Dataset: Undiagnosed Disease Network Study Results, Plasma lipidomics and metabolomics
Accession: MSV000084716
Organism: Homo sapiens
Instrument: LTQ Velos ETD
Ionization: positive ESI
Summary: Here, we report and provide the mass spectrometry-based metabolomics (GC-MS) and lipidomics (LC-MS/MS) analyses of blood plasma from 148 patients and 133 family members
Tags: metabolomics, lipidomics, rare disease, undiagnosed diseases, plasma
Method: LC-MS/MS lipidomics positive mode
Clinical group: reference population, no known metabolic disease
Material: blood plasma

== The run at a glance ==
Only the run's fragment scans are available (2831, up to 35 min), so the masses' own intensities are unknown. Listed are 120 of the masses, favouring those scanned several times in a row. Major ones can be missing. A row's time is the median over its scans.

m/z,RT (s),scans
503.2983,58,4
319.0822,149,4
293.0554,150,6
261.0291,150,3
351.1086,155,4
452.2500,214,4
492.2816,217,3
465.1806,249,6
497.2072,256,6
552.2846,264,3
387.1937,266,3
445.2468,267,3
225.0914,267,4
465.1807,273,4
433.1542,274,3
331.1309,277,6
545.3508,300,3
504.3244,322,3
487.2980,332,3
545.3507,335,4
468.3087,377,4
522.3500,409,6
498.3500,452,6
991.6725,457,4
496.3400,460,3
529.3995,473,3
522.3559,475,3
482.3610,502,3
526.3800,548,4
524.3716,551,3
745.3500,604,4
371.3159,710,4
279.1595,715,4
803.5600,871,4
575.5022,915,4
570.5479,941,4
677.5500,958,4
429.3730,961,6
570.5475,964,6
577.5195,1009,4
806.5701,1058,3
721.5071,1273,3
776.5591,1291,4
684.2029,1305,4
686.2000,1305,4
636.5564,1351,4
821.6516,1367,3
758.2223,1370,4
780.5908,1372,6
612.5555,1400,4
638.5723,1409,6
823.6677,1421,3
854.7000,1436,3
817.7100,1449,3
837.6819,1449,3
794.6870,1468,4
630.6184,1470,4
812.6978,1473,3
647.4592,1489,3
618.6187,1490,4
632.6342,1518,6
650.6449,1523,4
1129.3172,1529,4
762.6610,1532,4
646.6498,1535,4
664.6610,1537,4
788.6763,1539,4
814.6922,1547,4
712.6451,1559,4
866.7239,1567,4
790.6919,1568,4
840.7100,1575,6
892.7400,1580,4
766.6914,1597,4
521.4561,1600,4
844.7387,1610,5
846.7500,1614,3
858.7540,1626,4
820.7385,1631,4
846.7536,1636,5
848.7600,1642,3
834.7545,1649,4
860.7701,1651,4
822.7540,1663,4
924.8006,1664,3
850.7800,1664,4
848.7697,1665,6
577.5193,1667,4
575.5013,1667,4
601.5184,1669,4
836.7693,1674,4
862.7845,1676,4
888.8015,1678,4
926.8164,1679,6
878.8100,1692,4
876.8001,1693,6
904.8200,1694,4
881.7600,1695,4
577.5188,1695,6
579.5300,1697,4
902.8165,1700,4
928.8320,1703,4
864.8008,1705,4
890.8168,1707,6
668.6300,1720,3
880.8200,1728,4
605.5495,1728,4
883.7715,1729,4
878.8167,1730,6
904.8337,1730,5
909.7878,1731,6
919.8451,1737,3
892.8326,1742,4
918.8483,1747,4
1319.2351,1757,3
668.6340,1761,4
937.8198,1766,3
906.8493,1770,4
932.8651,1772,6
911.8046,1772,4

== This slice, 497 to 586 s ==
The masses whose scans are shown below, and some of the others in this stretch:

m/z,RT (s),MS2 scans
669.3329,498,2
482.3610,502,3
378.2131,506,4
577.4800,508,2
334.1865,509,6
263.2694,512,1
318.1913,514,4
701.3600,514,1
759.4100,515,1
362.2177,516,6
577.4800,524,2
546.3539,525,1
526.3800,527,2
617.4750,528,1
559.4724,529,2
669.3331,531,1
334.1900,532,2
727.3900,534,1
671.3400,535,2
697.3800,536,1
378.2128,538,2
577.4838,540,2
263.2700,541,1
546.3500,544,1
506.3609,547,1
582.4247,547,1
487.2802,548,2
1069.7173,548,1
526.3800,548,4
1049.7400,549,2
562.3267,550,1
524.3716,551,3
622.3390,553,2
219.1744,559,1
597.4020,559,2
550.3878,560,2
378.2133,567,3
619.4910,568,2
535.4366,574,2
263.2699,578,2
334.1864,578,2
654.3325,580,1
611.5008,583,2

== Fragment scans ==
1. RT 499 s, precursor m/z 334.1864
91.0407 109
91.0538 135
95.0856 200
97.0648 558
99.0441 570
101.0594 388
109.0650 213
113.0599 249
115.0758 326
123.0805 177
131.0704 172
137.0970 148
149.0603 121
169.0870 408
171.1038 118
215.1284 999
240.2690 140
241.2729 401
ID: Tentative composition C15H28NO7+. This spectrum alone may not be enough to confirm it. Estimated probability 0.80.
Peak assignments: 215.1284 = C11H19O4+; 171.1038 = C12H13N+•; 169.0870 = C9H13O3+; 149.0603 = C9H9O2+; 137.0970 = C9H13O+; 131.0704 = C6H11O3+; 123.0805 = C8H11O+; 115.0758 = C6H11O2+; 113.0599 = C6H9O2+; 109.0650 = C7H9O+; 101.0594 = C5H9O2+; 99.0441 = C5H7O2+; 97.0648 = C6H9O+; 95.0856 = C7H11+; 91.0538 = C7H7+

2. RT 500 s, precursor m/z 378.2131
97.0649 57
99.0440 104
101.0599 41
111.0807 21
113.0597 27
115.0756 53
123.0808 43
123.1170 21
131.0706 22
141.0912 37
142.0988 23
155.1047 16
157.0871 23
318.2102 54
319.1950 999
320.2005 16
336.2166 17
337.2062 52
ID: Fragments with one fitting formula: 115.0756 C6H11O2+, 97.0649 C6H9O+.

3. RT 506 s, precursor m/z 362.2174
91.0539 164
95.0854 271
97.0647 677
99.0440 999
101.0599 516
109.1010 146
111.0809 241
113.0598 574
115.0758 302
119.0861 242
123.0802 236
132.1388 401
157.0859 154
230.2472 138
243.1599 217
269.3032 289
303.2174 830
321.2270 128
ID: The ion is C17H32NO7+. This scan alone may not settle the call. Estimated probability 0.95.
Peak assignments: 303.2174 = C16H31O5+; 243.1599 = C13H23O4+; 230.2472 = C14H32NO+; 157.0859 = C8H13O3+; 123.0802 = C8H11O+; 119.0861 = C9H11+; 115.0758 = C6H11O2+; 113.0598 = C6H9O2+; 111.0809 = C7H11O+; 109.1010 = C8H13+; 101.0599 = C5H9O2+; 99.0440 = C5H7O2+; 97.0647 = C6H9O+; 95.0854 = C7H11+; 91.0539 = C7H7+

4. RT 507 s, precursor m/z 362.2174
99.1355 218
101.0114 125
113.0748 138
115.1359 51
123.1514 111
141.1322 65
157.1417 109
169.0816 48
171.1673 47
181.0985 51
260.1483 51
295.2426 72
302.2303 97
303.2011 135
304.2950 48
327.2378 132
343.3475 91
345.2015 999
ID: The ion is C17H32NO7+. This scan alone may not settle the call. Some main peaks are unassigned, so the spectrum may be mixed.

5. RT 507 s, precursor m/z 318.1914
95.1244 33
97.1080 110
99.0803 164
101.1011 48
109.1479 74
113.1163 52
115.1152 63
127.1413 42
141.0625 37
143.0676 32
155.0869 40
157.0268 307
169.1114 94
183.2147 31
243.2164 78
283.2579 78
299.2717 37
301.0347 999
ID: The ion is C15H28NO6+. This scan alone may not settle the call. Some main peaks are unassigned, so the spectrum may be mixed.

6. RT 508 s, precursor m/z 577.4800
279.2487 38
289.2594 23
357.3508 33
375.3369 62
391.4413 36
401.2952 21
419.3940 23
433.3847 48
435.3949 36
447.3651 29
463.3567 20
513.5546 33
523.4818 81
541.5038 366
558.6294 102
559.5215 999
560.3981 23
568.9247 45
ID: The ion is C36H65O5+. This scan alone may not settle the call. Some main peaks are unassigned, so the spectrum may be mixed.

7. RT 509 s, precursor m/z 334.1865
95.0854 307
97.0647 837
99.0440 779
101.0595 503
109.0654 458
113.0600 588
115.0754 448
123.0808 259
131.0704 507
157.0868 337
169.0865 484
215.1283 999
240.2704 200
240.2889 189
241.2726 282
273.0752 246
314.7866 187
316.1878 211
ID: Tentative composition C15H28NO7+. This spectrum alone may not be enough to confirm it. Estimated probability 0.80.
Peak assignments: 215.1283 = C11H19O4+; 169.0865 = C9H13O3+; 157.0868 = C8H13O3+; 131.0704 = C6H11O3+; 123.0808 = C8H11O+; 115.0754 = C6H11O2+; 113.0600 = C6H9O2+; 109.0654 = C7H9O+; 101.0595 = C5H9O2+; 99.0440 = C5H7O2+; 97.0647 = C6H9O+; 95.0854 = C7H11+

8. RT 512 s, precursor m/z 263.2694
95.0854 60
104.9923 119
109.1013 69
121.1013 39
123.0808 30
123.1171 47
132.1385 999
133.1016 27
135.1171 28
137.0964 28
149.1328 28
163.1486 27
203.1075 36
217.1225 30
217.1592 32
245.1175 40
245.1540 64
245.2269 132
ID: Tentative composition C14H35N2O2+. Estimated probability 0.74.
Peak assignments: 132.1385 = C7H18NO+; 123.1171 = C9H15+; 109.1013 = C8H13+; 95.0854 = C7H11+

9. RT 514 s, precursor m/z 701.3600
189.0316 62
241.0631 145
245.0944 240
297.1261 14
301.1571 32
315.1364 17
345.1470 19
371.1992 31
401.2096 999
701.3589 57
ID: Tentative composition C35H59O10P2+. Estimated probability 0.75.
Peak assignments: 701.3589 = C35H59O10P2+ (precursor); 401.2096 = C20H34O6P+; 245.0944 = C11H18O4P+; 241.0631 = C11H14O4P+; 189.0316 = C7H10O4P+

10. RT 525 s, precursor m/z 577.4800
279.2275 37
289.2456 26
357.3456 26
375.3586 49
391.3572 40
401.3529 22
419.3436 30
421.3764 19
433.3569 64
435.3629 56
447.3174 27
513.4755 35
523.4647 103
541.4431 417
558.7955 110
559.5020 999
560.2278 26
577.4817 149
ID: The ion is C36H65O5+. This scan alone may not settle the call. Some main peaks are unassigned, so the spectrum may be mixed.

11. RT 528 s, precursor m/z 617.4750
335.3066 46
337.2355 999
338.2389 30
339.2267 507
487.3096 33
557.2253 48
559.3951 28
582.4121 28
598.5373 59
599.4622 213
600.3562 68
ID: Tentative composition C36H66NaO6+. Estimated probability 0.66.
Peak assignments: 337.2355 = C18H34NaO4+

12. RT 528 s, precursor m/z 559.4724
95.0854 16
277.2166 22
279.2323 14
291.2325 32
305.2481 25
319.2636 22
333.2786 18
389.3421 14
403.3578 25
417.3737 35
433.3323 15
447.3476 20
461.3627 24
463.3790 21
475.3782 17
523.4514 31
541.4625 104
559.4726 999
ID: The ion is C36H63O4+. Estimated probability 0.96.
Peak assignments: 559.4726 = C36H63O4+ (precursor); 541.4625 = C36H61O3+; 523.4514 = C36H59O2+; 475.3782 = C30H51O4+; 463.3790 = C29H51O4+; 461.3627 = C29H49O4+; 447.3476 = C28H47O4+; 433.3323 = C27H45O4+; 417.3737 = C28H49O2+; 403.3578 = C27H47O2+; 389.3421 = C26H45O2+; 333.2786 = C22H37O2+; 319.2636 = C21H35O2+; 305.2481 = C20H33O2+; 291.2325 = C19H31O2+; 279.2323 = C18H31O2+; 277.2166 = C18H29O2+; 95.0854 = C7H11+

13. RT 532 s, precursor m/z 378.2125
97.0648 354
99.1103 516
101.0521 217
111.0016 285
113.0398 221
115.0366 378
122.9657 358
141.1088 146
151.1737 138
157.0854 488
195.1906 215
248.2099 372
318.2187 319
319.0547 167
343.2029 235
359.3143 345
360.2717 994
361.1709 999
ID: Tentative composition C17H32NO8+. This scan alone may not settle the call. Some main peaks are unassigned, so the spectrum may be mixed.

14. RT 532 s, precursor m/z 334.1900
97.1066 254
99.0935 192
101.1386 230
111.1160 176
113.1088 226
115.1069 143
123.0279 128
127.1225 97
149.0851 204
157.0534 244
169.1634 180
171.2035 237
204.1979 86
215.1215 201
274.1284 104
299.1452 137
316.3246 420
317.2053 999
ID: Fragments with one fitting formula: 127.1225 C7H15N2+.

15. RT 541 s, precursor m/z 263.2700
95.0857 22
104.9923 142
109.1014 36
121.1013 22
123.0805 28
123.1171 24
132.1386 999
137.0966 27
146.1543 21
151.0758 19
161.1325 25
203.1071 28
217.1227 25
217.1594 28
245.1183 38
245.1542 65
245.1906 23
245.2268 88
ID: Tentative composition C14H35N2O2+. Estimated probability 0.74.
Peak assignments: 132.1386 = C7H18NO+

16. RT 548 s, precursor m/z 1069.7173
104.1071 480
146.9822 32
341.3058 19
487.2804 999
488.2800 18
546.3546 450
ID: The ion is C52H108N2NaO14P2+. Estimated probability 0.99. Class: Glycerophospholipids.
Peak assignments: 104.1071 = C5H14NO+

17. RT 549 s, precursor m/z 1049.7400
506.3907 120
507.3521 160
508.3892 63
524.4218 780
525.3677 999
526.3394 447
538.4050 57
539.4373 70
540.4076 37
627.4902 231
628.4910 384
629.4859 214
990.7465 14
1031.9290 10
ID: Tentative composition C52H109N2O14P2+. The selected precursor is its M+2 isotope peak.

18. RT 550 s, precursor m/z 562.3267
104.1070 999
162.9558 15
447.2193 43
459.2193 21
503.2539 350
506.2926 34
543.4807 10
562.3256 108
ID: Tentatively the lipid LPC 18:0 (C26H54NO7P, [M+K]+). Estimated probability 0.69.
Peak assignments: 562.3256 = C26H54KNO7P+ (precursor); 503.2539 = C23H45KO7P+; 104.1070 = C5H14NO+

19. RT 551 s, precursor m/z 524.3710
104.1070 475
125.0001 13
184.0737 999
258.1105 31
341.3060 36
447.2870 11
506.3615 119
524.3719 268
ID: Appears at about the same time as scan 18, and together they fit one molecule, C26H54NO7P, as [M+K]+ there and [M+H]+ here. Level 3: LPC 18:0 | C26H54NO7P | [M+H]+.
Peak assignments: 524.3719 = C26H55NO7P+ (precursor); 506.3615 = C26H53NO6P+; 184.0737 = C5H15NO4P+; 104.1070 = C5H14NO+

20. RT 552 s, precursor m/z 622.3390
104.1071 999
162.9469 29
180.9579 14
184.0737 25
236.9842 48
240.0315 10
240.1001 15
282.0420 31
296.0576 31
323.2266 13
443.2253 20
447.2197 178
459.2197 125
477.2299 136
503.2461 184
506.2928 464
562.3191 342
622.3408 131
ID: Neutral losses: C2H4O2 to 562.3191. Fragments with one fitting formula: 104.1071 C5H14NO+. Commonly read as 104.1071 (choline), though other structures fit.

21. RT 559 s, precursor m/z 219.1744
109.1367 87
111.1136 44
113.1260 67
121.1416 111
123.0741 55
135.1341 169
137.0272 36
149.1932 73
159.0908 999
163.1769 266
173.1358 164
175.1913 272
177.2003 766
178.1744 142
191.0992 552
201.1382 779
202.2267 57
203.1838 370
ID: The ion is C15H23O+. This scan alone may not settle the call. Some main peaks are unassigned, so the spectrum may be mixed.

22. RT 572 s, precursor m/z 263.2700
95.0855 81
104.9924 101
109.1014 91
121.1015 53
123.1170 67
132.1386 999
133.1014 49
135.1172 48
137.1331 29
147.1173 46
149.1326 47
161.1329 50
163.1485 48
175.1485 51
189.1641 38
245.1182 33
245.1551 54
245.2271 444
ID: Tentative composition C14H35N2O2+. This scan alone may not settle the call. Estimated probability 0.72.
Peak assignments: 135.1172 = C10H15+; 132.1386 = C7H18NO+; 123.1170 = C9H15+; 121.1015 = C9H13+; 109.1014 = C8H13+; 95.0855 = C7H11+

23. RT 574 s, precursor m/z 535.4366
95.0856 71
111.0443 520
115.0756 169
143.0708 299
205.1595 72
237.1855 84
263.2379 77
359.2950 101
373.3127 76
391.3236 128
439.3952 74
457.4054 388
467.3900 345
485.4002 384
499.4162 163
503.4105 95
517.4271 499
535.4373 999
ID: Tentative composition C33H59O5+. Estimated probability 0.75.
Peak assignments: 535.4373 = C33H59O5+ (precursor); 517.4271 = C33H57O4+; 503.4105 = C32H55O4+; 499.4162 = C33H55O3+; 485.4002 = C32H53O3+; 467.3900 = C32H51O2+; 457.4054 = C31H53O2+; 439.3952 = C31H51O+; 359.2950 = C24H39O2+; 263.2379 = C18H31O+; 237.1855 = C15H25O2+; 205.1595 = C14H21O+; 143.0708 = C7H11O3+; 115.0756 = C6H11O2+; 111.0443 = C6H7O2+; 95.0856 = C7H11+

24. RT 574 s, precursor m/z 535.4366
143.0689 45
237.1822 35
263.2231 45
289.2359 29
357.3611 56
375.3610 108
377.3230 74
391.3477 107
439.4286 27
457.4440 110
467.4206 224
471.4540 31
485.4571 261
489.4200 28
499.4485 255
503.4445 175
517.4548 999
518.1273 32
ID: Tentative composition C33H59O5+. This scan alone may not settle the call. Some main peaks are unassigned, so the spectrum may be mixed.

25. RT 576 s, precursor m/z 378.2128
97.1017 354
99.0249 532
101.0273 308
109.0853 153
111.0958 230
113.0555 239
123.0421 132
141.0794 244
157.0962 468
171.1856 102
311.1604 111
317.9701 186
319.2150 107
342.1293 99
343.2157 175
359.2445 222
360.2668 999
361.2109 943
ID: Fragments with one fitting formula: 171.1856 C10H23N2+, 97.1017 C7H13+.

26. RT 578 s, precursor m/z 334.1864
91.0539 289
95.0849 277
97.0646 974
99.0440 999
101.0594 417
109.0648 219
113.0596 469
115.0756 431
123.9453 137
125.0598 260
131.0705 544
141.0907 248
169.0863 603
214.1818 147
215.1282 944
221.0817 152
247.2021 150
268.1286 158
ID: Likely formula C15H24O7 ([M+NH4]+, ion C15H28NO7+). This scan alone may not settle the call. Estimated probability 0.74.
Peak assignments: 221.0817 = C12H13O4+; 215.1282 = C11H19O4+; 169.0863 = C9H13O3+; 141.0907 = C8H13O2+; 131.0705 = C6H11O3+; 125.0598 = C7H9O2+; 115.0756 = C6H11O2+; 113.0596 = C6H9O2+; 109.0648 = C7H9O+; 101.0594 = C5H9O2+; 99.0440 = C5H7O2+; 97.0646 = C6H9O+; 95.0849 = C7H11+; 91.0539 = C7H7+

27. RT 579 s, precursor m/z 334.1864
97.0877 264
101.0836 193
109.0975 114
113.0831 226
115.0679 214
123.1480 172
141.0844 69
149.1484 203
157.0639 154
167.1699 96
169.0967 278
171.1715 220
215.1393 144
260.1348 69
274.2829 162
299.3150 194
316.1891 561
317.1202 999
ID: The ion is C15H28NO7+. This scan alone may not settle the call. Some main peaks are unassigned, so the spectrum may be mixed.

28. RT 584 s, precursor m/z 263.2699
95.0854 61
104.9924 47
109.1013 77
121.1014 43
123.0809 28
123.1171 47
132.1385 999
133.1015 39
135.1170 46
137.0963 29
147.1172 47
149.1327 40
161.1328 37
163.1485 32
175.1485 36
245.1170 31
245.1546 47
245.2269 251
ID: Tentative composition C14H35N2O2+. Estimated probability 0.74.
Peak assignments: 135.1170 = C10H15+; 132.1385 = C7H18NO+; 123.1171 = C9H15+; 121.1014 = C9H13+; 109.1013 = C8H13+; 95.0854 = C7H11+

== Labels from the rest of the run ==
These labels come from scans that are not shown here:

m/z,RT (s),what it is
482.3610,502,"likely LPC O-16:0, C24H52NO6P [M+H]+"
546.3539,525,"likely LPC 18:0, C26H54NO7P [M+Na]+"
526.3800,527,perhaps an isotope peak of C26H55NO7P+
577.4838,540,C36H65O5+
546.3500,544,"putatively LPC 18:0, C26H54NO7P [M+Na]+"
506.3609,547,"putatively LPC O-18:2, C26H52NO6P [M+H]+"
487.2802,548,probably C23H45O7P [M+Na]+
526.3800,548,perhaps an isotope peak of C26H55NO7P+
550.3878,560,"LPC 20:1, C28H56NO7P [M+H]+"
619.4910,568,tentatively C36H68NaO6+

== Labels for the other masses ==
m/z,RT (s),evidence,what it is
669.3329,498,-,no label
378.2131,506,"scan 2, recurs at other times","no label (perhaps background, or a peak's tail)"
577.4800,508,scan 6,probably C36H65O5+ (the spectrum may be mixed)
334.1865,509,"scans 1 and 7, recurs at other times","tentatively C15H28NO7+ (perhaps background, or a peak's tail)"
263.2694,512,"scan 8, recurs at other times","tentatively C14H35N2O2+ (perhaps background, or a peak's tail)"
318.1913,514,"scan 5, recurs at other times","probably C15H28NO6+ (the spectrum may be mixed) (perhaps background, or a peak's tail)"
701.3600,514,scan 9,tentatively C35H59O10P2+
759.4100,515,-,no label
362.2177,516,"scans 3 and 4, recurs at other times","probably C17H32NO7+ (perhaps background, or a peak's tail)"
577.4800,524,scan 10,probably C36H65O5+ (the spectrum may be mixed)
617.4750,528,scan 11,tentatively C36H66NaO6+
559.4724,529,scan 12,C36H63O4+
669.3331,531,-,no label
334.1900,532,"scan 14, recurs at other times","no label (perhaps background, or a peak's tail)"
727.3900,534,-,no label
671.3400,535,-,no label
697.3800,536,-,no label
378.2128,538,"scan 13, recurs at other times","tentatively C17H32NO8+ (the spectrum may be mixed) (perhaps background, or a peak's tail)"
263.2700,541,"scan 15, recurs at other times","tentatively C14H35N2O2+ (perhaps background, or a peak's tail)"
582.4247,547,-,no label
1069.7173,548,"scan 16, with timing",probably [2M+Na]+ of the molecule that gives 524.3716 (LPC 18:0)
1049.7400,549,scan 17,perhaps an isotope peak of C52H109N2O14P2+
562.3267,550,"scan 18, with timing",probably [M+K]+ of the molecule that gives 524.3716 (LPC 18:0)
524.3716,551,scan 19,"LPC 18:0, C26H54NO7P [M+H]+"
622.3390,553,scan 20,no label
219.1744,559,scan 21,probably C15H23O+ (the spectrum may be mixed)
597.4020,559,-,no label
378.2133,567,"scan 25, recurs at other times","no label (perhaps background, or a peak's tail)"
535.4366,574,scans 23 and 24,tentatively C33H59O5+
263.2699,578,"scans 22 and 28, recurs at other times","tentatively C14H35N2O2+ (perhaps background, or a peak's tail)"
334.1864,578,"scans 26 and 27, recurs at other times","probably C15H24O7 [M+NH4]+ (perhaps background, or a peak's tail)"
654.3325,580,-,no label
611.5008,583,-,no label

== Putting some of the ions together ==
- At 551 s, 3 masses probably come from one molecule, LPC 18:0 (C26H54NO7P): 524.3716 [M+H]+, 562.3267 [M+K]+ and 1069.7173 [2M+Na]+.